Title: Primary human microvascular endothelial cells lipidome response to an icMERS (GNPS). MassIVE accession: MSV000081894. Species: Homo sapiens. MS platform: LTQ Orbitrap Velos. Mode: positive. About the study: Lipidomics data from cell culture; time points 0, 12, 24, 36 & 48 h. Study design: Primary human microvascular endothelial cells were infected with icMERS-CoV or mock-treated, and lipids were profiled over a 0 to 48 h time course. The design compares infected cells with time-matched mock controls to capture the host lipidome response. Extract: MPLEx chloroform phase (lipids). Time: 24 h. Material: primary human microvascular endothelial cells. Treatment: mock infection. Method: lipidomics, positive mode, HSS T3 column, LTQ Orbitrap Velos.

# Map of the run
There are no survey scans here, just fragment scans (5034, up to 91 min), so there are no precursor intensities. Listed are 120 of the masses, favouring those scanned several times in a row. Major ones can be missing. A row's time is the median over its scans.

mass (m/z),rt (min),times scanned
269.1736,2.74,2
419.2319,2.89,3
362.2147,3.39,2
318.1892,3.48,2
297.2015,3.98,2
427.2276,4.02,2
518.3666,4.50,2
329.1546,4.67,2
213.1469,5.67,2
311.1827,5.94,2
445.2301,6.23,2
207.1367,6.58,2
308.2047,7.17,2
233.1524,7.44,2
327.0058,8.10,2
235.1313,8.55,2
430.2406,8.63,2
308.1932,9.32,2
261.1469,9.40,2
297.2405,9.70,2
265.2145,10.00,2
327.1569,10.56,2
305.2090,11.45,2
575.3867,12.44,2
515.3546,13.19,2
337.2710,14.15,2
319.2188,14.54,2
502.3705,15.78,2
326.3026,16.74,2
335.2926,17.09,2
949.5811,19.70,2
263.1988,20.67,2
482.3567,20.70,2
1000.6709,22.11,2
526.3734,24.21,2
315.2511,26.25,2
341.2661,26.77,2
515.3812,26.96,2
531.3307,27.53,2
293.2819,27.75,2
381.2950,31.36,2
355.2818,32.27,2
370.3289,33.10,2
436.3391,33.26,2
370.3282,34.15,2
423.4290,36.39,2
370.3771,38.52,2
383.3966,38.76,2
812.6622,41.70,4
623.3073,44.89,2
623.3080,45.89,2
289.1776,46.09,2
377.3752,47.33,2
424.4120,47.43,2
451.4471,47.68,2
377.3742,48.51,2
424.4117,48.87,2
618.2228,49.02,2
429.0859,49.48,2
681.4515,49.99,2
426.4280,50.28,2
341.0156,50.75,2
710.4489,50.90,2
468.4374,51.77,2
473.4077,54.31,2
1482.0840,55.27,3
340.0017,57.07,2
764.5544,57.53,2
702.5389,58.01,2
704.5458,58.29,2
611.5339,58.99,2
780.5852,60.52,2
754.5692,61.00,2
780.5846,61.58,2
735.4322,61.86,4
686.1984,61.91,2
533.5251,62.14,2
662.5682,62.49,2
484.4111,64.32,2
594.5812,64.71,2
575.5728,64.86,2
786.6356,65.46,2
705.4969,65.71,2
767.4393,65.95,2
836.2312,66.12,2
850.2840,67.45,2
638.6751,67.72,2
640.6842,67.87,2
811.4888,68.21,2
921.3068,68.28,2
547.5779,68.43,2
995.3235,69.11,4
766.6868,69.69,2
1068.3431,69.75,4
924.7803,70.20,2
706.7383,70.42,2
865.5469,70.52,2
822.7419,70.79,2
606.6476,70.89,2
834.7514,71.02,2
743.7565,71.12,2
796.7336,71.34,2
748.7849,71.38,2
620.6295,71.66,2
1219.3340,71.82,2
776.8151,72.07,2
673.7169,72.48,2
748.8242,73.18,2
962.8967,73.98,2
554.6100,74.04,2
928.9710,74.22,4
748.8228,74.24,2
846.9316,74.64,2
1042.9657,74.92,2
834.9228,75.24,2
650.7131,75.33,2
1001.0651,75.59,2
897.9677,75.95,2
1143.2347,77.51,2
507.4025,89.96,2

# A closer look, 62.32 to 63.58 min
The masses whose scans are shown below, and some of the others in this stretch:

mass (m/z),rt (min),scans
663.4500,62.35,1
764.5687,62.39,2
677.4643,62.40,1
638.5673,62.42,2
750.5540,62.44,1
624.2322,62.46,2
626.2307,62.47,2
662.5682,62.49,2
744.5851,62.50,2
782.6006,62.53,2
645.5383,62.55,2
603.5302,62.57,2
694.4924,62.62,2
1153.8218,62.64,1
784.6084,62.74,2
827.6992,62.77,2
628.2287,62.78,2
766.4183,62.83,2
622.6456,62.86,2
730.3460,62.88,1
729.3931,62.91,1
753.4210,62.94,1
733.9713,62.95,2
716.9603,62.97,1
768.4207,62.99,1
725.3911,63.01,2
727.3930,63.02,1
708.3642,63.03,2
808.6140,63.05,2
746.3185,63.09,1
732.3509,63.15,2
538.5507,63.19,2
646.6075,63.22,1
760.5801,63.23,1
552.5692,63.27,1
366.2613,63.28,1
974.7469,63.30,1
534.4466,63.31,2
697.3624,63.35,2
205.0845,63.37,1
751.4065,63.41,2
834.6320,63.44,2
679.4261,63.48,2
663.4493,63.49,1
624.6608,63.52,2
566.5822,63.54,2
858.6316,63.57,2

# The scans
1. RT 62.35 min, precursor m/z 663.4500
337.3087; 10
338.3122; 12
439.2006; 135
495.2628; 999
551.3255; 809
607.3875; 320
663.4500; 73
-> [M+H]+ of C42H63O4P; probably Tris(2,4-di-tert-butylphenyl)phosphate, CC(C)(C)c1ccc(OP(=O)(Oc2ccc(C(C)(C)C)cc2C(C)(C)C)Oc2ccc(C(C)(C)C)cc2C(C)(C)C)c(C(C)(C)C)c1 or a near isomer.
Chance of each structure for C42H63O4P [M+H]+:
Tris(2,4-di-tert-butylphenyl)phosphate, CC(C)(C)c1ccc(OP(=O)(Oc2ccc(C(C)(C)C)cc2C(C)(C)C)Oc2ccc(C(C)(C)C)cc2C(C)(C)C)c(C(C)(C)C)c1 40%
tris(3,5-ditert-butylphenyl) phosphate, CC(C)(C)c1cc(OP(=O)(Oc2cc(C(C)(C)C)cc(C(C)(C)C)c2)Oc2cc(C(C)(C)C)cc(C(C)(C)C)c2)cc(C(C)(C)C)c1 4%
other 56%
Fragment ions:
663.4500 C42H64O4P+ (precursor)
607.3875 C38H56O4P+
551.3255 C34H48O4P+
495.2628 C30H40O4P+
439.2006 C26H32O4P+

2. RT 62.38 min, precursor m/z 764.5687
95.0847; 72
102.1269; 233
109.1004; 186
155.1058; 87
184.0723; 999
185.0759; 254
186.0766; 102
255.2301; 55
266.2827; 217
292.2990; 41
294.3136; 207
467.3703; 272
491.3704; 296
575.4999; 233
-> By mass alone: 155.1058 C9H15O2+, 109.1004 C8H13+, 102.1269 C6H16N+, 95.0847 C7H11+. No formula scored well. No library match.

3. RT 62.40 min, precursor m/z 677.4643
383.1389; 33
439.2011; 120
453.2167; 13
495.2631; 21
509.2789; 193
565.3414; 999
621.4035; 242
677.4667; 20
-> Tentative composition C43H66O4P+.
Fragment ions:
677.4667 C43H66O4P+ (precursor)
621.4035 C39H58O4P+
565.3414 C35H50O4P+
509.2789 C31H42O4P+
439.2011 C26H32O4P+

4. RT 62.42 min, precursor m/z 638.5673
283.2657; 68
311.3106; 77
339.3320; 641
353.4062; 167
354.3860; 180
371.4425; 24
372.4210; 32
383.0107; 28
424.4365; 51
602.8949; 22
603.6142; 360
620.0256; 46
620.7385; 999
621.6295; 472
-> Tentative composition C39H76NO5+. Much of the strong signal is not assigned to this ion.

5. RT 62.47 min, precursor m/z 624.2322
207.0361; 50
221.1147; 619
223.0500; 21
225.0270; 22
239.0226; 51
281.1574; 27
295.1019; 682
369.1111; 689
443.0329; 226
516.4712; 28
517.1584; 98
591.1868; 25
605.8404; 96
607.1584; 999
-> Likely siloxane background ion. A better scan would help confirm this.

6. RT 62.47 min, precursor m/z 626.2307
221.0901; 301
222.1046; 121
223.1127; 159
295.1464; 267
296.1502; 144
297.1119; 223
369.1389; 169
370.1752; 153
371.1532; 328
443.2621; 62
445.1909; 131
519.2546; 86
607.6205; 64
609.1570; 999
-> Likely siloxane background ion. A better scan would help confirm this.

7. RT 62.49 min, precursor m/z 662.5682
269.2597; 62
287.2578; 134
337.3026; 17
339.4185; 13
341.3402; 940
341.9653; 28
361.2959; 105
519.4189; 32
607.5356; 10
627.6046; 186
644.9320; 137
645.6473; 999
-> Ion formula C41H76NO5+; adduct and structure open. A better scan would help confirm this. Much of the strong signal is not assigned to this ion.

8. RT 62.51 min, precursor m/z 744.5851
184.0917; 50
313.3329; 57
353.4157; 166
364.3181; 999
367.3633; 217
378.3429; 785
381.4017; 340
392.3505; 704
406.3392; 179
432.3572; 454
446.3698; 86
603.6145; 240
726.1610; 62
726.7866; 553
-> Ion formula C42H83NO7P+; adduct and structure open. A better scan would help confirm this.

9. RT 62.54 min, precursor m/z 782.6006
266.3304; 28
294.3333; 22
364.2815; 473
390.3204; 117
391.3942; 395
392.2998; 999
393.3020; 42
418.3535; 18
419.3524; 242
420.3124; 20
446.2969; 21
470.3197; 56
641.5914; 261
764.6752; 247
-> Tentative composition C45H85NO7P+.

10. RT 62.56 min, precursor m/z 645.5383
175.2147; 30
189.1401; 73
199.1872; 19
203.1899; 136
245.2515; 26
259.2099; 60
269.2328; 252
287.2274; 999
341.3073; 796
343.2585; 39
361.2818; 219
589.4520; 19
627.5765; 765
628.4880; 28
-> Tentative composition C41H73O5+. A better scan would help confirm this. Much of the strong signal is not assigned to this ion.

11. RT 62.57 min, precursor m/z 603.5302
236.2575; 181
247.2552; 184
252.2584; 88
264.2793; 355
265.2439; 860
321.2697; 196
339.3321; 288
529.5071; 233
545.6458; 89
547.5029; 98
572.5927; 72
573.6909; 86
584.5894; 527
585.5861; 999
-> Tentative composition C39H71O4+.

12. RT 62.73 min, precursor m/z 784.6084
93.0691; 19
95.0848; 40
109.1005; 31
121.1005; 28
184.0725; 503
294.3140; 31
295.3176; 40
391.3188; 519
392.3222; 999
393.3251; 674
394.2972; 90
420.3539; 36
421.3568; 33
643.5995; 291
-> Tentative composition C45H85NO7P+. What was isolated is the M+2 isotope of that ion.

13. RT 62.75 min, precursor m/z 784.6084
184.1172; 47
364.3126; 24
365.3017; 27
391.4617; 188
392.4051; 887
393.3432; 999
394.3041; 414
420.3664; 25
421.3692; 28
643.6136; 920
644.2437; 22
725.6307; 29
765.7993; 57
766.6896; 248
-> Tentative composition C45H85NO7P+. What was isolated is the M+2 isotope of that ion.

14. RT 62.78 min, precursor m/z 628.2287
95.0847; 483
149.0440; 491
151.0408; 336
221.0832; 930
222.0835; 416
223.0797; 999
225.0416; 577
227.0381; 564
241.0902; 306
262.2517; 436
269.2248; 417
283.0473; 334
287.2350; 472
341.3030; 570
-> By mass alone: 95.0847 C7H11+. No formula scored well. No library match.

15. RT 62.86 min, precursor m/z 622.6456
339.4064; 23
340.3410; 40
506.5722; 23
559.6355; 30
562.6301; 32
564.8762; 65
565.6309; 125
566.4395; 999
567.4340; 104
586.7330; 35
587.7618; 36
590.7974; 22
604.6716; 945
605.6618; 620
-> Tentative composition C41H84NO2+. Much of the strong signal is not assigned to this ion.

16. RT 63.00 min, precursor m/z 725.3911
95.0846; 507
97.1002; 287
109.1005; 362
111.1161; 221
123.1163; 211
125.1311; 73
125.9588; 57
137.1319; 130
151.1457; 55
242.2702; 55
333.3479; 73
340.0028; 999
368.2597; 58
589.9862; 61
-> By mass alone: 137.1319 C10H17+, 125.1311 C9H17+, 123.1163 C9H15+, 111.1161 C8H15+, 109.1005 C8H13+, 97.1002 C7H13+, 95.0846 C7H11+. No formula scored well. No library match.

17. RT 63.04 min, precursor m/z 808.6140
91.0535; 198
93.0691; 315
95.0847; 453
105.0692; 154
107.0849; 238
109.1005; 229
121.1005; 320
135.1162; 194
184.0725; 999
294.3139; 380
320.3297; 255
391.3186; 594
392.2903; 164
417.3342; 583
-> Ion formula C47H87NO7P+; adduct and structure open. Likely class: Glycerophospholipids.
Fragment ions:
417.3342 C27H45O3+
392.2903 C20H43NO4P+
391.3186 C25H43O3+
320.3297 C22H42N+
294.3139 C20H40N+
184.0725 C5H15NO4P+
135.1162 C10H15+
121.1005 C9H13+
109.1005 C8H13+
107.0849 C8H11+
105.0692 C8H9+
95.0847 C7H11+
93.0691 C7H9+
91.0535 C7H7+

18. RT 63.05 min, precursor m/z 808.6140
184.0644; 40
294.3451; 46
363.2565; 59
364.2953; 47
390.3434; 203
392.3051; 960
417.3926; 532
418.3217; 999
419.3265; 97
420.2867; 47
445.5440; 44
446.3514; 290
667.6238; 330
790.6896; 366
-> Ion formula C47H87NO7P+; adduct and structure open. A better scan would help confirm this.
Fragment ions:
417.3926 C25H53O4+
364.2953 C19H43NO3P+

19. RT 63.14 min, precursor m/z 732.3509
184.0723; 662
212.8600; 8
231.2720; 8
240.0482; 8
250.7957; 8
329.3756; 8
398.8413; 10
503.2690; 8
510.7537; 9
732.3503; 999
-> Formula candidates: C36H55NNaO13+, score 0.16. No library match.

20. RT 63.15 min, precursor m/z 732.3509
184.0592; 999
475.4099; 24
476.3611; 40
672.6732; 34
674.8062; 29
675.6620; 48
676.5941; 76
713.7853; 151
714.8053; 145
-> Formula candidates: C36H55NNaO13+, score 0.14. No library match.

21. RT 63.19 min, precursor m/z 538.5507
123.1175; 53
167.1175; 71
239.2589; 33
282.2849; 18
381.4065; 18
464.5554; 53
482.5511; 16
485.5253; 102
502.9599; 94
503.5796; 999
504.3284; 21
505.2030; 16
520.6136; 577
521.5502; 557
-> Likely inorganic or metal-containing ion.

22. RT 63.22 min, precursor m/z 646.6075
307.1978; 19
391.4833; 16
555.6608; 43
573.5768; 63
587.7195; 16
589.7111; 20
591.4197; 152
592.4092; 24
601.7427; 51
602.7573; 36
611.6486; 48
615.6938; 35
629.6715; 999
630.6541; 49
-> Tentative composition C42H80NO3+. A better scan would help confirm this. Much of the strong signal is not assigned to this ion.

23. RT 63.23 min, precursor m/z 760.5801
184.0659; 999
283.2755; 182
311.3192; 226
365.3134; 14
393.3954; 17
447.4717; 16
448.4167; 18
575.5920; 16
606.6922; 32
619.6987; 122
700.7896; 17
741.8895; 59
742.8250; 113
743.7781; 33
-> Tentative composition C42H83NO8P+.

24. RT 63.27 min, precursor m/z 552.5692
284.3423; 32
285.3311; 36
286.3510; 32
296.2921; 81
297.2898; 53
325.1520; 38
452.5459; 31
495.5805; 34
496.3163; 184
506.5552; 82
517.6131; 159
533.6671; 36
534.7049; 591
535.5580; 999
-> Tentative composition C36H74NO2+. A better scan would help confirm this.

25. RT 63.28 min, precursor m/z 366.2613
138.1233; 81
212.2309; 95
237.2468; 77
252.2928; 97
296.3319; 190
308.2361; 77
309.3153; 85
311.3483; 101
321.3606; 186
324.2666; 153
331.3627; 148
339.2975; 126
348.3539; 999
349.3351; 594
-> Tentative composition C21H36NO4+.

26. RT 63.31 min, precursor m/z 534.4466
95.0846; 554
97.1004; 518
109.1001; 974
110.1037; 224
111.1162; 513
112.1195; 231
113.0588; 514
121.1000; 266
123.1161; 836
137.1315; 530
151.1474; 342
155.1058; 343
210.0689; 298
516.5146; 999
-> Ion formula C33H60NO4+; adduct and structure open.
Fragment ions:
155.1058 C9H15O2+
151.1474 C11H19+
137.1315 C10H17+
123.1161 C9H15+
121.1000 C9H13+
113.0588 C6H9O2+
111.1162 C8H15+
109.1001 C8H13+
97.1004 C7H13+
95.0846 C7H11+

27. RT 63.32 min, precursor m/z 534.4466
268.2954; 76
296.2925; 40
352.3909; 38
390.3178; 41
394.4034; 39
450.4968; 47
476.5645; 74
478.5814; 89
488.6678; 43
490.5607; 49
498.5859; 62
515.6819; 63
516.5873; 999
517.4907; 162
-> Ion formula C33H60NO4+; adduct and structure open. A better scan would help confirm this.

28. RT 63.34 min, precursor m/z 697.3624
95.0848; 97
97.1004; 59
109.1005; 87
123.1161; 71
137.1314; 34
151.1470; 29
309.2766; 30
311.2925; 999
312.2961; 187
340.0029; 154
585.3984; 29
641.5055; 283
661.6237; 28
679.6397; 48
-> By mass alone: 123.1161 C9H15+, 109.1005 C8H13+, 97.1004 C7H13+, 95.0848 C7H11+. No formula scored well. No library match.

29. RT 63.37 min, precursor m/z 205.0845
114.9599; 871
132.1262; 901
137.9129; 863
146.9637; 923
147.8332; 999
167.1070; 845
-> Tentative composition C12H13O3+. A better scan would help confirm this.

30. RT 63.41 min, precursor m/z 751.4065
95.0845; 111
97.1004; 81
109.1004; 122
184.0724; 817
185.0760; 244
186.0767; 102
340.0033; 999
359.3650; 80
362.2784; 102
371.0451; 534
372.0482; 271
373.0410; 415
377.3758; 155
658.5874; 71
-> By mass alone: 109.1004 C8H13+, 97.1004 C7H13+, 95.0845 C7H11+. No formula scored well. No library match.

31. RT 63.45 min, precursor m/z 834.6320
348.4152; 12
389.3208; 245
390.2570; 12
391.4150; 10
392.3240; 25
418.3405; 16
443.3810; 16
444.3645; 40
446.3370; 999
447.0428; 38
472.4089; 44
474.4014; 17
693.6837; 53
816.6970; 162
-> Tentative composition C49H89NO7P+.
Fragment ions:
446.3370 C24H49NO4P+

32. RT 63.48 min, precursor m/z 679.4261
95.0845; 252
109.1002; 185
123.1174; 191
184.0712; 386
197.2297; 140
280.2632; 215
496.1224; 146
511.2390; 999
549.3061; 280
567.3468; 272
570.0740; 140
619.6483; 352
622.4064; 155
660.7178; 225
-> By mass alone: 109.1002 C8H13+, 95.0845 C7H11+. No formula scored well. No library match.

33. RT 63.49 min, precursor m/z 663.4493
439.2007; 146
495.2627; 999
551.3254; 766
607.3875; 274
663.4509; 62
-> [M+H]+ of C42H63O4P; probably Tris(2,4-di-tert-butylphenyl)phosphate, CC(C)(C)c1ccc(OP(=O)(Oc2ccc(C(C)(C)C)cc2C(C)(C)C)Oc2ccc(C(C)(C)C)cc2C(C)(C)C)c(C(C)(C)C)c1 or a near isomer.
Chance of each structure for C42H63O4P [M+H]+:
Tris(2,4-di-tert-butylphenyl)phosphate, CC(C)(C)c1ccc(OP(=O)(Oc2ccc(C(C)(C)C)cc2C(C)(C)C)Oc2ccc(C(C)(C)C)cc2C(C)(C)C)c(C(C)(C)C)c1 40%
tris(3,5-ditert-butylphenyl) phosphate, CC(C)(C)c1cc(OP(=O)(Oc2cc(C(C)(C)C)cc(C(C)(C)C)c2)Oc2cc(C(C)(C)C)cc(C(C)(C)C)c2)cc(C(C)(C)C)c1 4%
other 56%
Fragment ions:
663.4509 C42H64O4P+ (precursor)
607.3875 C38H56O4P+
551.3254 C34H48O4P+
495.2627 C30H40O4P+
439.2007 C26H32O4P+

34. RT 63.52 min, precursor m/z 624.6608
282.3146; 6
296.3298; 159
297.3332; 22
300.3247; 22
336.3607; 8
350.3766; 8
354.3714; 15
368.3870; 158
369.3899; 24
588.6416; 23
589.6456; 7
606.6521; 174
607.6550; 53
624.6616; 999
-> C41H86NO2+; most likely C41H85NO2 as [M+H]+. No structure assigned.
Fragment ions:
624.6616 C41H86NO2+ (precursor)
606.6521 C41H84NO+
588.6416 C41H82N+
368.3870 C24H50NO+
354.3714 C23H48NO+
336.3607 C23H46N+
300.3247 C19H42NO+
296.3298 C20H42N+

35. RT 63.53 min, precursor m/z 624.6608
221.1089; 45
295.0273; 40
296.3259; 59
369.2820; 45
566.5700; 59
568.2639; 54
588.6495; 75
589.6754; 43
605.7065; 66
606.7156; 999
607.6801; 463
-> Ion formula C41H86NO2+; adduct and structure open. A better scan would help confirm this.

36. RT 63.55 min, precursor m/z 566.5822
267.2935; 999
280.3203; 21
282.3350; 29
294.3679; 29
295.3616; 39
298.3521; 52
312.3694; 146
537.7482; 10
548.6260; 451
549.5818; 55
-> Ion formula C37H76NO2+; adduct and structure open. A better scan would help confirm this.

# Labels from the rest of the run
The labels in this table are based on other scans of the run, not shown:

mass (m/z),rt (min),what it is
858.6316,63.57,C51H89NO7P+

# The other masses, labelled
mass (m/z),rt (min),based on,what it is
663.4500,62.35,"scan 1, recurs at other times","likely Tris(2,4-di-tert-butylphenyl)phosphate or an isomer, C42H63O4P [M+H]+, usually a lab contaminant (perhaps background, or a peak's tail)"
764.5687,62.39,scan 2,unlabelled
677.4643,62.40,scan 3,tentatively C43H66O4P+
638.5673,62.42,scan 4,tentatively C39H76NO5+ (the spectrum may be mixed)
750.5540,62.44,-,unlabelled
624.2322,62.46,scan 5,probably a siloxane background ion
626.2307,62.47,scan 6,probably a siloxane background ion
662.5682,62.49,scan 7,probably C41H76NO5+ (the spectrum may be mixed)
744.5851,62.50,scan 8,probably C42H83NO7P+
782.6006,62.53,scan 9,tentatively C45H85NO7P+
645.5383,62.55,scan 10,tentatively C41H73O5+ (the spectrum may be mixed)
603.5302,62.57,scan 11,tentatively C39H71O4+
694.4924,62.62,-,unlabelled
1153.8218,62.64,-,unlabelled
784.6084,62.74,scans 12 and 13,perhaps an isotope peak of C45H85NO7P+
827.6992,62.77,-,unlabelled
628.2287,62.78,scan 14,unlabelled
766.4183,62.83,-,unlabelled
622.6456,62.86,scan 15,tentatively C41H84NO2+ (the spectrum may be mixed)
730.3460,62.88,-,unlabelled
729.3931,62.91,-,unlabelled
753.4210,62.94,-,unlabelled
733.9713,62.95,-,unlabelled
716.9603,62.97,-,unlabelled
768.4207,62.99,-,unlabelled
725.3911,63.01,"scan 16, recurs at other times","unlabelled (perhaps background, or a peak's tail)"
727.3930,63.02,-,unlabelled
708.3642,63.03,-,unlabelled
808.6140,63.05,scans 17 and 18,C47H87NO7P+
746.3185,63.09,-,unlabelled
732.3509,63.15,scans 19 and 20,unlabelled
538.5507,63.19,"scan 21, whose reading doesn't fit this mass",unlabelled
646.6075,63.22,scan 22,tentatively C42H80NO3+ (the spectrum may be mixed)
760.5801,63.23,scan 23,tentatively C42H83NO8P+
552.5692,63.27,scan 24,tentatively C36H74NO2+
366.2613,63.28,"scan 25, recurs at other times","tentatively C21H36NO4+ (perhaps background, or a peak's tail)"
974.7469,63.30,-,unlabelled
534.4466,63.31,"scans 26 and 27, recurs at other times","C33H60NO4+ (perhaps background, or a peak's tail)"
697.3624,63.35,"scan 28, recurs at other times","unlabelled (perhaps background, or a peak's tail)"
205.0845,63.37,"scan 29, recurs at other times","tentatively C12H13O3+ (perhaps background, or a peak's tail)"
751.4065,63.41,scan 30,unlabelled
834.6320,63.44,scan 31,tentatively C49H89NO7P+
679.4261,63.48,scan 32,unlabelled
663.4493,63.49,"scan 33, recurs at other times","likely Tris(2,4-di-tert-butylphenyl)phosphate or an isomer, C42H63O4P [M+H]+, usually a lab contaminant (perhaps background, or a peak's tail)"
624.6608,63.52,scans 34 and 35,probably C41H85NO2 [M+H]+
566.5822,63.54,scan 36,probably C37H76NO2+